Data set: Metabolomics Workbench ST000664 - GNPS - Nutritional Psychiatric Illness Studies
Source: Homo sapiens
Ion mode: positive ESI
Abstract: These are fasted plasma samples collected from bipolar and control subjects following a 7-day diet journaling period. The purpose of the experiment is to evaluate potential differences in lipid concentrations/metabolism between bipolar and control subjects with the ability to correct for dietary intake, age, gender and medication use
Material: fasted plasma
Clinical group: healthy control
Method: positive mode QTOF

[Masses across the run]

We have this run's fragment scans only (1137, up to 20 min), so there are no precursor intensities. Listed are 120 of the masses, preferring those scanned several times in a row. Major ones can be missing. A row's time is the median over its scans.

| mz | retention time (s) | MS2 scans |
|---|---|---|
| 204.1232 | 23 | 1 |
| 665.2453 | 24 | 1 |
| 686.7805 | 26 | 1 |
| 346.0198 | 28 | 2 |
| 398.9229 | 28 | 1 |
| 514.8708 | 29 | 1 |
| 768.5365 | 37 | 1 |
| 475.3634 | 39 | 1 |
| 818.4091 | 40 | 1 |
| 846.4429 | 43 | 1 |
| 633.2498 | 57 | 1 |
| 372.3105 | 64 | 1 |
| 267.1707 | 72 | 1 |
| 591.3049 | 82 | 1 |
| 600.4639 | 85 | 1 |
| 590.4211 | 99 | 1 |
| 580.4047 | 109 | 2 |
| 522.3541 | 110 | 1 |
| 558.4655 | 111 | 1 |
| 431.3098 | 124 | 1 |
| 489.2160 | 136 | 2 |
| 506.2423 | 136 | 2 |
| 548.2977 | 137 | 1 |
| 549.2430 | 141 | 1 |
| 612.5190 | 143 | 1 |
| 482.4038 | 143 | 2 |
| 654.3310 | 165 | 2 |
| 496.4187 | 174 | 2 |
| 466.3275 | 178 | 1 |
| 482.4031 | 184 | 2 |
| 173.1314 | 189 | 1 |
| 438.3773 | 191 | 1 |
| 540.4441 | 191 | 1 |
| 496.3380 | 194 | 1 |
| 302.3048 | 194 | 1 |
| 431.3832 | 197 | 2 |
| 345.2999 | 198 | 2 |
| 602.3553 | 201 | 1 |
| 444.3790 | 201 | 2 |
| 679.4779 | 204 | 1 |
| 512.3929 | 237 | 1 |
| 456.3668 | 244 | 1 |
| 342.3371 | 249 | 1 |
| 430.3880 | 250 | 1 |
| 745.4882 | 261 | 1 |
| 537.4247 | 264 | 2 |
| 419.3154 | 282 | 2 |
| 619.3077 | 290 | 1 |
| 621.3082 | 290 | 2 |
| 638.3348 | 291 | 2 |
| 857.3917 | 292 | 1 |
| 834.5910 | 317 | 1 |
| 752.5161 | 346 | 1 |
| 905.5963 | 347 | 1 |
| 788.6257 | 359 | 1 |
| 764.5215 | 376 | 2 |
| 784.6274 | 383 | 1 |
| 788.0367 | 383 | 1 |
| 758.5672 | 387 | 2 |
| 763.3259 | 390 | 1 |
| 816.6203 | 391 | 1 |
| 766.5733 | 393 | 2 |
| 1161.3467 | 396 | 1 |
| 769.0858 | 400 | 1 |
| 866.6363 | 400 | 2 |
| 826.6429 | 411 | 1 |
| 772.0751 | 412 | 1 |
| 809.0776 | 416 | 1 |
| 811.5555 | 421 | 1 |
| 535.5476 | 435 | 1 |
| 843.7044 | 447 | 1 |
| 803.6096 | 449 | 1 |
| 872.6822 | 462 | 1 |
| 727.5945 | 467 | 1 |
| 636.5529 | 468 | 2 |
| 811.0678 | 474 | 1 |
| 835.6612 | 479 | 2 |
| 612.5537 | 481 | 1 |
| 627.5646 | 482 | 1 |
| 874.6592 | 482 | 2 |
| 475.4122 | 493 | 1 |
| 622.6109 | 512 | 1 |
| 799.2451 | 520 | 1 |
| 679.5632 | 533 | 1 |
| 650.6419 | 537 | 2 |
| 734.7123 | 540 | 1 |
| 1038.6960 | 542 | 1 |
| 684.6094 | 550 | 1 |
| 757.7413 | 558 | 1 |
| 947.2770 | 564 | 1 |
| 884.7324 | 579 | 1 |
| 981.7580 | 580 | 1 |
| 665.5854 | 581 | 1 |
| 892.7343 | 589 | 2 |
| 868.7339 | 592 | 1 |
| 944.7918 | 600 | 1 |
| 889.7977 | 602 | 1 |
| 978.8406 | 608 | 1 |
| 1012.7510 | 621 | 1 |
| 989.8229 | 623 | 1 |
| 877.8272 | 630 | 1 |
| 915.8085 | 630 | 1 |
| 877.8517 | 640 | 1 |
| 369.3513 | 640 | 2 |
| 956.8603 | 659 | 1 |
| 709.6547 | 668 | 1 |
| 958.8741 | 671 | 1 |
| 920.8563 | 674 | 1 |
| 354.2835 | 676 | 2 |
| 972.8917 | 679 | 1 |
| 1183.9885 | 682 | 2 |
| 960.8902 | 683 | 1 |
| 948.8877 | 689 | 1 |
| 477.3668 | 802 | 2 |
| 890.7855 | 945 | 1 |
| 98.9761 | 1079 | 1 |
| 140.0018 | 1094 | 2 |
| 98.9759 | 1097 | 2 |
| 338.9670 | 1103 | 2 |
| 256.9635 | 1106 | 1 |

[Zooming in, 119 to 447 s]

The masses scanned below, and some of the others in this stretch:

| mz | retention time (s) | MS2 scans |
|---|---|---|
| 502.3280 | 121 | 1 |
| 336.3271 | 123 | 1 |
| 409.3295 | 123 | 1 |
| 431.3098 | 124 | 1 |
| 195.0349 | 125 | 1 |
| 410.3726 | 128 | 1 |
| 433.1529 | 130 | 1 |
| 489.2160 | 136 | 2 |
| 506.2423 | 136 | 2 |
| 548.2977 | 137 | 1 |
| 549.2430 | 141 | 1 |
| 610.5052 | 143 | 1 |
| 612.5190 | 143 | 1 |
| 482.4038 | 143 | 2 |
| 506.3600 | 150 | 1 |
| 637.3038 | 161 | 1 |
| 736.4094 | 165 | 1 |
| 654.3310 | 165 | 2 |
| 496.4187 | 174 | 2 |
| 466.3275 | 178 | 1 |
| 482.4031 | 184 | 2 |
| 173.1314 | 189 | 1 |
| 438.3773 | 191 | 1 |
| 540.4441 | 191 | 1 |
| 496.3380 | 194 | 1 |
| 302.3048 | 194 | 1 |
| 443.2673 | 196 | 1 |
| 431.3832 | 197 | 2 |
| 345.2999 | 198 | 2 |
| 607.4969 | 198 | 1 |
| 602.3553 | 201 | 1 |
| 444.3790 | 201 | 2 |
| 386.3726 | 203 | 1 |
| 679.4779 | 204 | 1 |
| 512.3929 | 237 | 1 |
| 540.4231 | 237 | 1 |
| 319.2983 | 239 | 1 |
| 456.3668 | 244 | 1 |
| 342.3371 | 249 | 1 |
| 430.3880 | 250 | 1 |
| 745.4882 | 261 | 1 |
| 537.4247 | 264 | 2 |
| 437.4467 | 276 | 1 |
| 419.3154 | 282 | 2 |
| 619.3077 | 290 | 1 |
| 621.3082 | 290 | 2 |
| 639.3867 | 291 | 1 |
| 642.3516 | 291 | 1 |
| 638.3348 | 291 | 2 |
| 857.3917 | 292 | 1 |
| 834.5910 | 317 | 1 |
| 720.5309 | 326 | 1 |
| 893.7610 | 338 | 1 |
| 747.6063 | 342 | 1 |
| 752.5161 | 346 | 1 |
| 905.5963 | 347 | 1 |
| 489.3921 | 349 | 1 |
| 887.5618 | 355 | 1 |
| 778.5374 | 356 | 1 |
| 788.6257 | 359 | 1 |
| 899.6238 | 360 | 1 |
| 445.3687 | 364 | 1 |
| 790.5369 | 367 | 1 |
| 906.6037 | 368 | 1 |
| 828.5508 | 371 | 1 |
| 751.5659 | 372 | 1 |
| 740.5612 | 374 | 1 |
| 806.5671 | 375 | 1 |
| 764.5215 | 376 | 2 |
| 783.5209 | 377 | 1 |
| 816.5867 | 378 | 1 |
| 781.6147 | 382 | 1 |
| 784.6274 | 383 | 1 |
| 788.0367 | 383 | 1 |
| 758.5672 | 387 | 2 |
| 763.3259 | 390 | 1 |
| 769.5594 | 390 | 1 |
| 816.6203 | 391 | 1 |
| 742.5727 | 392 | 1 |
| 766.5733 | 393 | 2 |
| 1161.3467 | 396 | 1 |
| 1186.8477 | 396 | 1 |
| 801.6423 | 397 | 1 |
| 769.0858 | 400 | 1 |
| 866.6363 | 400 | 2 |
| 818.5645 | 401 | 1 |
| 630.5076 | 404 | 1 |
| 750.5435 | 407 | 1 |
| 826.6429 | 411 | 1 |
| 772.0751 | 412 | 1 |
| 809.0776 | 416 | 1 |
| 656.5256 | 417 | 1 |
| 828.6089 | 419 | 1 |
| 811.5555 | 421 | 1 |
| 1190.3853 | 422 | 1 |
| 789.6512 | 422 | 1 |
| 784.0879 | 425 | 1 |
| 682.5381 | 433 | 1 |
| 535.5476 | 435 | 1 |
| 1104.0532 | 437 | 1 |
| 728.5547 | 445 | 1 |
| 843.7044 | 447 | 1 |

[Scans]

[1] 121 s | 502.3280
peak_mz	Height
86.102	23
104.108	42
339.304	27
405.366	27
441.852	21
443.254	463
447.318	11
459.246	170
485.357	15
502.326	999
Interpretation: Probably LPC O-16:1, C24H50NO6P, as [M+Na]+. Estimated probability 0.81.
Peaks:
  104.108 C5H14NO+
  443.254 C21H41NaO6P+ (C3H9N lost)
  502.326 C24H50NNaO6P+ (precursor)

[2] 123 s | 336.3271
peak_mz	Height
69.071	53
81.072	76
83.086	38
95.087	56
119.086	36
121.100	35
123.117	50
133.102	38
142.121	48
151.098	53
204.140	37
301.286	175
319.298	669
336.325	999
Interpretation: The ion is C22H42NO+. A better scan would help confirm this.

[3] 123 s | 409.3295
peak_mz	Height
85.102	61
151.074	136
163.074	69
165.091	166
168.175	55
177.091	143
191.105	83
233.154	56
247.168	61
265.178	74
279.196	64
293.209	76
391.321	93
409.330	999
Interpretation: Ion formula probably C25H45O4+. A better scan would help confirm this.

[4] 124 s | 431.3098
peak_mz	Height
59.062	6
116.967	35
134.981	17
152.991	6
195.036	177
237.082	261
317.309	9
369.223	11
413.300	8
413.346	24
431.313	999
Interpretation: Ion formula probably C25H44NaO4+. Another ion of the same compound would help confirm this.

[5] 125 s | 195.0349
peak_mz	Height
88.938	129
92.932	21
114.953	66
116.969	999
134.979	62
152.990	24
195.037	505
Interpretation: Likely inorganic or metal-containing ion. Estimated probability 0.80.

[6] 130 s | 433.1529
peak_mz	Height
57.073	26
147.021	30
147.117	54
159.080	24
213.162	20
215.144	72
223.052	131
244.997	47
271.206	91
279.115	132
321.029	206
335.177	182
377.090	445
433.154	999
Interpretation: Neutral losses: H3PO4 to 335.177. Low-mass fragments fit 147.117 C11H15+.

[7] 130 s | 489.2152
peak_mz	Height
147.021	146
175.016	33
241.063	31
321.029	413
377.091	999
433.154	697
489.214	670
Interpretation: Neutral losses: C4H8 to 433.154. Candidate ion formulas, none certain: C28H35NaO4P+ 0.09.

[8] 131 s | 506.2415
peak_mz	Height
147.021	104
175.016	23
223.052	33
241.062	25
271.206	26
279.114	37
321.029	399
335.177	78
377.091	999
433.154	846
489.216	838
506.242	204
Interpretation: C23H42NO7P2+; most likely C23H38O7P2 as [M+NH4]+. No structure assigned. Estimated probability 0.81.
Candidates for C23H38O7P2 [M+NH4]+, with the chance of each:
  CC(C)(C)c1cc(C(C)(C)C)c(OP2OCC3(CO2)COP(=O)(O)OC3)c(C(C)(C)C)c1 (in silico) 0.18
  other 0.82
Peaks:
  147.021 C5H8O3P+
  321.029 C11H15O7P2+ (C12H27N lost)
  377.091 C15H23O7P2+ (C8H19N lost)
  433.154 C19H31O7P2+ (C4H11N lost)
  489.216 C23H39O7P2+ (NH3 lost)
  506.242 C23H42NO7P2+ (precursor)

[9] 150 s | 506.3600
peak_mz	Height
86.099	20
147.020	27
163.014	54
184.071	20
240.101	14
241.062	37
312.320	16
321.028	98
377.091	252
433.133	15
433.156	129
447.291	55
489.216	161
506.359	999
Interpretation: Ion formula probably C26H53NO6P+.

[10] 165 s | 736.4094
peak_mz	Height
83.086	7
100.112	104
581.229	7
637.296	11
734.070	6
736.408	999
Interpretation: Low-mass fragments fit 100.112 C6H14N+, 83.086 C6H11+. Candidate ion formulas, none certain: C35H62NO15+ 0.17.

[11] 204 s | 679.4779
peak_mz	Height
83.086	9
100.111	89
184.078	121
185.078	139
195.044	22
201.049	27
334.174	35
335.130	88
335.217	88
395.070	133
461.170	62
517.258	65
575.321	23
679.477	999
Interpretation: Low-mass fragments fit 100.111 C6H14N+, 83.086 C6H11+.

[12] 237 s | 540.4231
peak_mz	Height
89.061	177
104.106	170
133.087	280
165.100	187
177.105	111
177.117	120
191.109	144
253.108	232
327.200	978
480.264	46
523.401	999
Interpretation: Ion formula probably C31H58NO6+. This spectrum alone may not be enough to confirm it. Estimated probability 0.60.
Peaks:
  253.108 C13H17O5+
  523.401 C31H55O6+ (NH3 lost)

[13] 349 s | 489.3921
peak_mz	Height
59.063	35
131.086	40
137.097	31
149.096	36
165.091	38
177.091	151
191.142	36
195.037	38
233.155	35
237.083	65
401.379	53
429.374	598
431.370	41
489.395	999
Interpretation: Ion formula probably C31H53O4+. A better scan would help confirm this. Estimated probability 0.76.
Peaks:
  131.086 C10H11+
  137.097 C9H13O+
  149.096 C10H13O+
  165.091 C10H13O2+
  177.091 C11H13O2+
  233.155 C15H21O2+
  401.379 C28H49O+ (C3H4O3 lost)
  429.374 C29H49O2+ (C2H4O2 lost)
  489.395 C31H53O4+ (precursor)

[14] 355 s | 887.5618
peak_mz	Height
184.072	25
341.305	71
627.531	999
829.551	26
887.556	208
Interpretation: Tentatively the lipid PI 38:4 (C47H83O13P, [M+H]+). Estimated probability 0.60.
Peaks:
  341.305 C21H41O3+

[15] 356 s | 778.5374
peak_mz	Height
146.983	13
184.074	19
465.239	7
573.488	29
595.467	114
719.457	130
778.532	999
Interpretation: Ion formula probably C42H78NNaO8P+. Estimated probability 0.51. Likely class: Glycerophospholipids.
Peaks:
  146.983 C2H5NaO4P+
  465.239 C23H39NaO6P+
  778.532 C42H78NNaO8P+ (precursor)

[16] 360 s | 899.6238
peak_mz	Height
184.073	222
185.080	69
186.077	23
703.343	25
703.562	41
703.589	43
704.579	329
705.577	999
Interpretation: Ion formula probably C52H88N2O8P+. Estimated probability 0.59.
Peaks:
  184.073 C5H15NO4P+

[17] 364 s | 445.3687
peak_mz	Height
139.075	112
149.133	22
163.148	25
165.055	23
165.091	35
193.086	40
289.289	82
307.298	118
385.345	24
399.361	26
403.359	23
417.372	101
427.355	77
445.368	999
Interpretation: The ion is C29H49O3+. Estimated probability 0.98.
Candidates for C29H48O3 [M+H]+, with the chance of each:
  CC(=CCC1=C(C)C(=O)C2(C)OC2(C)C1=O)CCCC(C)CCCC(C)CCCC(C)C 0.06
  Cc1c(C)c2c(c(C=O)c1O)CCC(C)(CCCC(C)CCCC(C)CCCC(C)C)O2 0.04
  other 0.90
Peaks:
  139.075 C8H11O2+
  149.133 C11H17+
  163.148 C12H19+
  165.055 C9H9O3+
  165.091 C10H13O2+
  193.086 C11H13O3+
  289.289 C21H37+ (C8H12O3 lost)
  385.345 C27H45O+ (C2H4O2 lost)
  399.361 C28H47O+ (CH2O2 lost)
  403.359 C27H47O2+ (C2H2O lost)
  417.372 C28H49O2+ (CO lost)
  445.368 C29H49O3+ (precursor)

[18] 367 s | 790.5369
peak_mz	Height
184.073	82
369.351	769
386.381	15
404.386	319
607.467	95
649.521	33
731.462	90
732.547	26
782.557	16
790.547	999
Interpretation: Ion formula probably C43H78NNaO8P+.
Peaks:
  404.386 C25H51NNaO+
  731.462 C40H69NaO8P+ (C3H9N lost)
  790.547 C43H78NNaO8P+ (precursor)

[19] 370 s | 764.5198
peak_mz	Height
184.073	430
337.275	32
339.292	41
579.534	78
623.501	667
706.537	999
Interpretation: The ion is C43H75NO8P+.

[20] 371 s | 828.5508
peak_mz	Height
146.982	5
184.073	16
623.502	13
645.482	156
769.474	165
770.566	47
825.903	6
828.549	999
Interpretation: The ion is C46H80NNaO8P+.

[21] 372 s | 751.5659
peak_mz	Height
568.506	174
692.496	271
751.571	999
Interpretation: The ion is C41H81N2NaO6P+. A better scan would help confirm this.

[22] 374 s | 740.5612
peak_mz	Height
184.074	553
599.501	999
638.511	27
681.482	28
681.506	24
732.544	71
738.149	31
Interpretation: Ion formula probably C42H79NO7P+. A better scan would help confirm this. Estimated probability 0.52.
Peaks:
  184.074 C5H15NO4P+

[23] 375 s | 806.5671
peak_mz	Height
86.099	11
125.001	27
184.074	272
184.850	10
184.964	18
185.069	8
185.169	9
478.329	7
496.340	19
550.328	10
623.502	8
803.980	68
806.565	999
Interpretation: Lipid: PC 38:6 (C46H80NO8P, [M+H]+).
Peaks:
  125.001 C2H6O4P+
  184.074 C5H15NO4P+
  806.565 C46H81NO8P+ (precursor)

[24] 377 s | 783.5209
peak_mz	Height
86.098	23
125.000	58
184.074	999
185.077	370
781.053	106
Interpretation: Tentatively the lipid PC 34:6;O (C42H72NO9P, [M+NH4]+). A better scan would help confirm this. Estimated probability 0.64.
Peaks:
  125.000 C2H6O4P+
  184.074 C5H15NO4P+

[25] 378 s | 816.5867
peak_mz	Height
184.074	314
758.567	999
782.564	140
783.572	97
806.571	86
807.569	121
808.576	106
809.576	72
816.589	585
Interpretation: Tentatively the lipid PC O-40:8 (C48H82NO7P, [M+H]+). A better scan would help confirm this. Estimated probability 0.68.
Peaks:
  184.074 C5H15NO4P+
  758.567 C46H79O6P+•
  782.564 C48H79O6P+•
  816.589 C48H83NO7P+ (precursor)

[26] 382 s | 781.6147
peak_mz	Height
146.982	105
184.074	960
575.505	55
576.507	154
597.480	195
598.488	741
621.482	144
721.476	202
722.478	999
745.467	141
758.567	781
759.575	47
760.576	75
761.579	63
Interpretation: The ion is C45H86N2O6P+.

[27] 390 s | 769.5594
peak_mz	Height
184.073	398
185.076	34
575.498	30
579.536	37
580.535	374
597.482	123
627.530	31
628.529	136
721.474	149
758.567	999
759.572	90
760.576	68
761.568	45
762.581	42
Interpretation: Ion formula probably C41H83KN2O6P+. Another ion of the same compound would help confirm this.

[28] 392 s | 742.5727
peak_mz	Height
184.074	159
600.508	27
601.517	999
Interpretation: Probably PC O-34:3, C42H80NO7P, as [M+H]+. A better scan would help confirm this. Estimated probability 0.85.
Peaks:
  184.074 C5H15NO4P+
  601.517 C39H69O4+

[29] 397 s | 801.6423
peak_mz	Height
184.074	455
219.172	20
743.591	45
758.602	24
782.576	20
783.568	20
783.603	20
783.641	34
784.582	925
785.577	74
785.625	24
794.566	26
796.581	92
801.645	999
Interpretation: Ion formula probably C45H90N2O7P+.

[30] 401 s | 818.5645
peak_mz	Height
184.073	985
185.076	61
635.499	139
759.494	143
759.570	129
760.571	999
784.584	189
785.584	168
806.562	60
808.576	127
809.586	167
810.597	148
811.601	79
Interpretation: Neutral losses: H2S to 784.584, C3H9N to 759.494.

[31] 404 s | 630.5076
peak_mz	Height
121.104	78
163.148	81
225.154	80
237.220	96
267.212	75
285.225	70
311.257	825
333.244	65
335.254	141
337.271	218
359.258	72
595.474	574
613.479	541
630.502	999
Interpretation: Fragments are those of a diacylglycerol. Mass fits DG 16:1_20:5, C39H64O5, as [M+NH4]+.
Peaks:
  163.148 C12H19+
  237.220 C16H29O+
  267.212 C20H27+
  333.244 C21H33O3+
  359.258 C23H35O3+
  595.474 C39H63O4+ (H2O + NH3 lost)

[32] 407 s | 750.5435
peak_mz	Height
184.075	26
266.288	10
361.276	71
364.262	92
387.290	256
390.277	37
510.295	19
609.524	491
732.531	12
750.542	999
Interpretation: The ion is C43H77NO7P+.

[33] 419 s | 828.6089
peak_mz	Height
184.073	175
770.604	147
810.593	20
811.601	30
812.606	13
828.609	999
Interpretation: Tentatively the lipid PC 38:3;O (C46H86NO9P, [M+H]+). Estimated probability 0.66.
Peaks:
  184.073 C5H15NO4P+
  770.604 C44H85NO7P+ (C2H2O2 lost)
  828.609 C46H87NO9P+ (precursor)

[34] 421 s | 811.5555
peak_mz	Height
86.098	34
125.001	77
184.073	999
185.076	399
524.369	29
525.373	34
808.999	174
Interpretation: Ion formula probably C42H81N2NaO9P+. Another ion of the same compound would help confirm this. Estimated probability 0.69.

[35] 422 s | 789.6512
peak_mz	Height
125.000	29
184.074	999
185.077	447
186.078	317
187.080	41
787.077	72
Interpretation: Ion formula probably C44H90N2O7P+. A better scan would help confirm this. Estimated probability 0.69.
Peaks:
  184.074 C5H15NO4P+

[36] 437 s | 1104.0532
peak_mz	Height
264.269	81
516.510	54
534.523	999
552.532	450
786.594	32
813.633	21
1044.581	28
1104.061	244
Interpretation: Ion formula probably C70H139N2O6+. Some main peaks are unassigned, so the spectrum may be mixed.

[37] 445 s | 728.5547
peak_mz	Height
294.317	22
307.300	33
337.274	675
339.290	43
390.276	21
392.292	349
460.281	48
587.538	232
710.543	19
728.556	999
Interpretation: Tentatively the lipid PE O-36:3 (C41H78NO7P, [M+H]+). Estimated probability 0.52.
Peaks:
  307.300 C21H39O+
  337.274 C21H37O3+
  339.290 C21H39O3+
  392.292 C20H43NO4P+
  460.281 C23H43NO6P+
  587.538 C39H71O3+ (C2H8NO4P lost)
  728.556 C41H79NO7P+ (precursor)

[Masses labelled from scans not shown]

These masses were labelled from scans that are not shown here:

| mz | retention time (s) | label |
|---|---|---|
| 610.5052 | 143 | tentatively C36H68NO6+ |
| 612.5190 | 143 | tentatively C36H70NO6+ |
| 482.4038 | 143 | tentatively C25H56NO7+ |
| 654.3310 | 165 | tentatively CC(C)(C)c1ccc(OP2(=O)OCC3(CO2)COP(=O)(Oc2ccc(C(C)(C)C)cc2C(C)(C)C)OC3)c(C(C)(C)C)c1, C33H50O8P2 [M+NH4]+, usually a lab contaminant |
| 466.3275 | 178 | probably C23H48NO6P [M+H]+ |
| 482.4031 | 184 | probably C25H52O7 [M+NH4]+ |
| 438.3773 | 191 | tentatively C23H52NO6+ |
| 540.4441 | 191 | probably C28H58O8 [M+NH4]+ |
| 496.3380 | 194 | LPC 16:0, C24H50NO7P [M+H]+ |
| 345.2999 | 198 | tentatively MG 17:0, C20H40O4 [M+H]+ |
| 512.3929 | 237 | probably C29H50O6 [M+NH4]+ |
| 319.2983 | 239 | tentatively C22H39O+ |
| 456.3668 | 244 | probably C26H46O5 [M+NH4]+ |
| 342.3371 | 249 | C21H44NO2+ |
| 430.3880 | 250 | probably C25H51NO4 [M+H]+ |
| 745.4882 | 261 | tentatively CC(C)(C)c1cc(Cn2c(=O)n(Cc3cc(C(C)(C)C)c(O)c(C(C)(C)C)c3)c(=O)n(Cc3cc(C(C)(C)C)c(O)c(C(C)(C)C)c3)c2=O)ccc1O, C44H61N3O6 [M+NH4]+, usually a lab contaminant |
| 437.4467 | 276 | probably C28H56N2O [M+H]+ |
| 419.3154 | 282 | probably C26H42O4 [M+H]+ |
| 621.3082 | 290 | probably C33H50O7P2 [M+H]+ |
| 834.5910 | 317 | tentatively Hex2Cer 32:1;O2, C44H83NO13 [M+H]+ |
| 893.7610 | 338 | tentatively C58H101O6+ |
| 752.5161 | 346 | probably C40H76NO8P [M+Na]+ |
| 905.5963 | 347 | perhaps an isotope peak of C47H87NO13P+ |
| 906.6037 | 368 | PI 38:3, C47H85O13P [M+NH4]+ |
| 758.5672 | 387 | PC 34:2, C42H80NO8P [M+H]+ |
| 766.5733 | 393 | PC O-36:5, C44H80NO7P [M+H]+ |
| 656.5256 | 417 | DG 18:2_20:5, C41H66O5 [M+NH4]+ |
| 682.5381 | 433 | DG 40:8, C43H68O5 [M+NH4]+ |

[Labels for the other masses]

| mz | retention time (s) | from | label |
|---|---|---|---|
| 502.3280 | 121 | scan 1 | likely LPC O-16:1, C24H50NO6P [M+Na]+ |
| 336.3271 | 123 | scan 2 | probably C22H42NO+ |
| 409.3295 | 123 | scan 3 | tentatively C25H45O4+ |
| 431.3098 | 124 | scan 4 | tentatively C25H44NaO4+ |
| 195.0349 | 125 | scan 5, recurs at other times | probably an inorganic or metal-containing ion (perhaps background, or a peak's tail) |
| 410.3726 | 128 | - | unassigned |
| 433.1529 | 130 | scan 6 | unassigned |
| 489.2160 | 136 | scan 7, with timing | probably [M+H]+ of the molecule that gives 506.2423 (C23H38O7P2) |
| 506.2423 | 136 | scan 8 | probably C23H38O7P2 [M+NH4]+ |
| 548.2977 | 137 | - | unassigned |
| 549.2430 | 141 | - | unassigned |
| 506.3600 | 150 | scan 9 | tentatively C26H53NO6P+ |
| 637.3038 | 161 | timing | probably [M+H]+ of the molecule that gives 654.3310 (C33H50O8P2), usually a lab contaminant |
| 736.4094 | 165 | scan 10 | unassigned |
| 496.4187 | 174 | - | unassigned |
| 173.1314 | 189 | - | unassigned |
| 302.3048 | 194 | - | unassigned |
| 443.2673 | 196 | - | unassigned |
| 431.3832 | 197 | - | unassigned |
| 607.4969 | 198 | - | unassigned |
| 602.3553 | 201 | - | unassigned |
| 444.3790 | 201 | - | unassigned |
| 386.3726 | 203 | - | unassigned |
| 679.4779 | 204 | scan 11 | unassigned |
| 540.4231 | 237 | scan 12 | tentatively C31H58NO6+ |
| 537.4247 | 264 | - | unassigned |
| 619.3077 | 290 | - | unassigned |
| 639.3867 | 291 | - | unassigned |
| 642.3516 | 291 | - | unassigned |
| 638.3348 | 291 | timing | probably [M+NH4]+ of the molecule that gives 621.3082 (C33H50O7P2) |
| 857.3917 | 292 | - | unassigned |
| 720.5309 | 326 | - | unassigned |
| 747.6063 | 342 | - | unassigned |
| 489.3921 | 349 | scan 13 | tentatively C31H53O4+ |
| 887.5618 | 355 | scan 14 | tentatively PI 38:4, C47H83O13P [M+H]+ |
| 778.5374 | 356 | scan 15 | tentatively C42H78NNaO8P+ |
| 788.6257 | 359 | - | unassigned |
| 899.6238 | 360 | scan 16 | tentatively C52H88N2O8P+ |
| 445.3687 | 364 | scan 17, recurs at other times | C29H49O3+ (perhaps background, or a peak's tail) |
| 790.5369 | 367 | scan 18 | tentatively C43H78NNaO8P+ |
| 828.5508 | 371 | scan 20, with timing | probably [M+Na]+ of the molecule that gives 806.5671 (PC 38:6) |
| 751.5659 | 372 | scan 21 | probably C41H81N2NaO6P+ |
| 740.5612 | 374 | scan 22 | tentatively C42H79NO7P+ |
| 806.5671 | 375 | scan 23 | PC 38:6, C46H80NO8P [M+H]+ |
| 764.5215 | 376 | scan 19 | probably C43H75NO8P+ |
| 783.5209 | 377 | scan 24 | tentatively PC 34:6;O, C42H72NO9P [M+NH4]+ |
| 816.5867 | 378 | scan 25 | tentatively PC O-40:8, C48H82NO7P [M+H]+ |
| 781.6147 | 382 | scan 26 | probably C45H86N2O6P+ |
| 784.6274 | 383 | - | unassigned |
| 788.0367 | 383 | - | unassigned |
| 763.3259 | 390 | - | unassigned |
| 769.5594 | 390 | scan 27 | tentatively C41H83KN2O6P+ |
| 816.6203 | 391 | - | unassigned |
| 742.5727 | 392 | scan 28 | likely PC O-34:3, C42H80NO7P [M+H]+ |
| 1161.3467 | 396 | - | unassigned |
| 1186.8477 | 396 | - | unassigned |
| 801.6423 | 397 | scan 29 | tentatively C45H90N2O7P+ |
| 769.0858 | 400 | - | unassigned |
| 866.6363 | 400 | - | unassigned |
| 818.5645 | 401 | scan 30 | unassigned |
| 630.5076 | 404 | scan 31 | DG 16:1_20:5, C39H64O5 [M+NH4]+ |
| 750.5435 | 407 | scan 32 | probably C43H77NO7P+ |
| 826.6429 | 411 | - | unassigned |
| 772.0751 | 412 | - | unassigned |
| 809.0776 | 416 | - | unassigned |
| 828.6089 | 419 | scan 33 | tentatively PC 38:3;O, C46H86NO9P [M+H]+ |
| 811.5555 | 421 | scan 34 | tentatively C42H81N2NaO9P+ |
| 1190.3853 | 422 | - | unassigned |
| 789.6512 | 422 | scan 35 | tentatively C44H90N2O7P+ |
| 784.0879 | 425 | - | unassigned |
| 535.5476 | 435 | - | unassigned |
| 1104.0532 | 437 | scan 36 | tentatively C70H139N2O6+ (the spectrum may be mixed) |
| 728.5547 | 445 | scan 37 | tentatively PE O-36:3, C41H78NO7P [M+H]+ |
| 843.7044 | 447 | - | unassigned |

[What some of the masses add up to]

- At 136 s, 2 masses probably come from one molecule, C23H38O7P2: 506.2423 [M+NH4]+ and 489.2160 [M+H]+.
- At 165 s, 2 masses probably come from one molecule, tentatively CC(C)(C)c1ccc(OP2(=O)OCC3(CO2)COP(=O)(Oc2ccc(C(C)(C)C)cc2C(C)(C)C)OC3)c(C(C)(C)C)c1 (C33H50O8P2), usually a lab contaminant: 654.3310 [M+NH4]+ and 637.3038 [M+H]+.
- At 290 s, 2 masses probably come from one molecule, C33H50O7P2: 621.3082 [M+H]+ and 638.3348 [M+NH4]+.
- At 375 s, 2 masses probably come from one molecule, PC 38:6 (C46H80NO8P): 806.5671 [M+H]+ and 828.5508 [M+Na]+.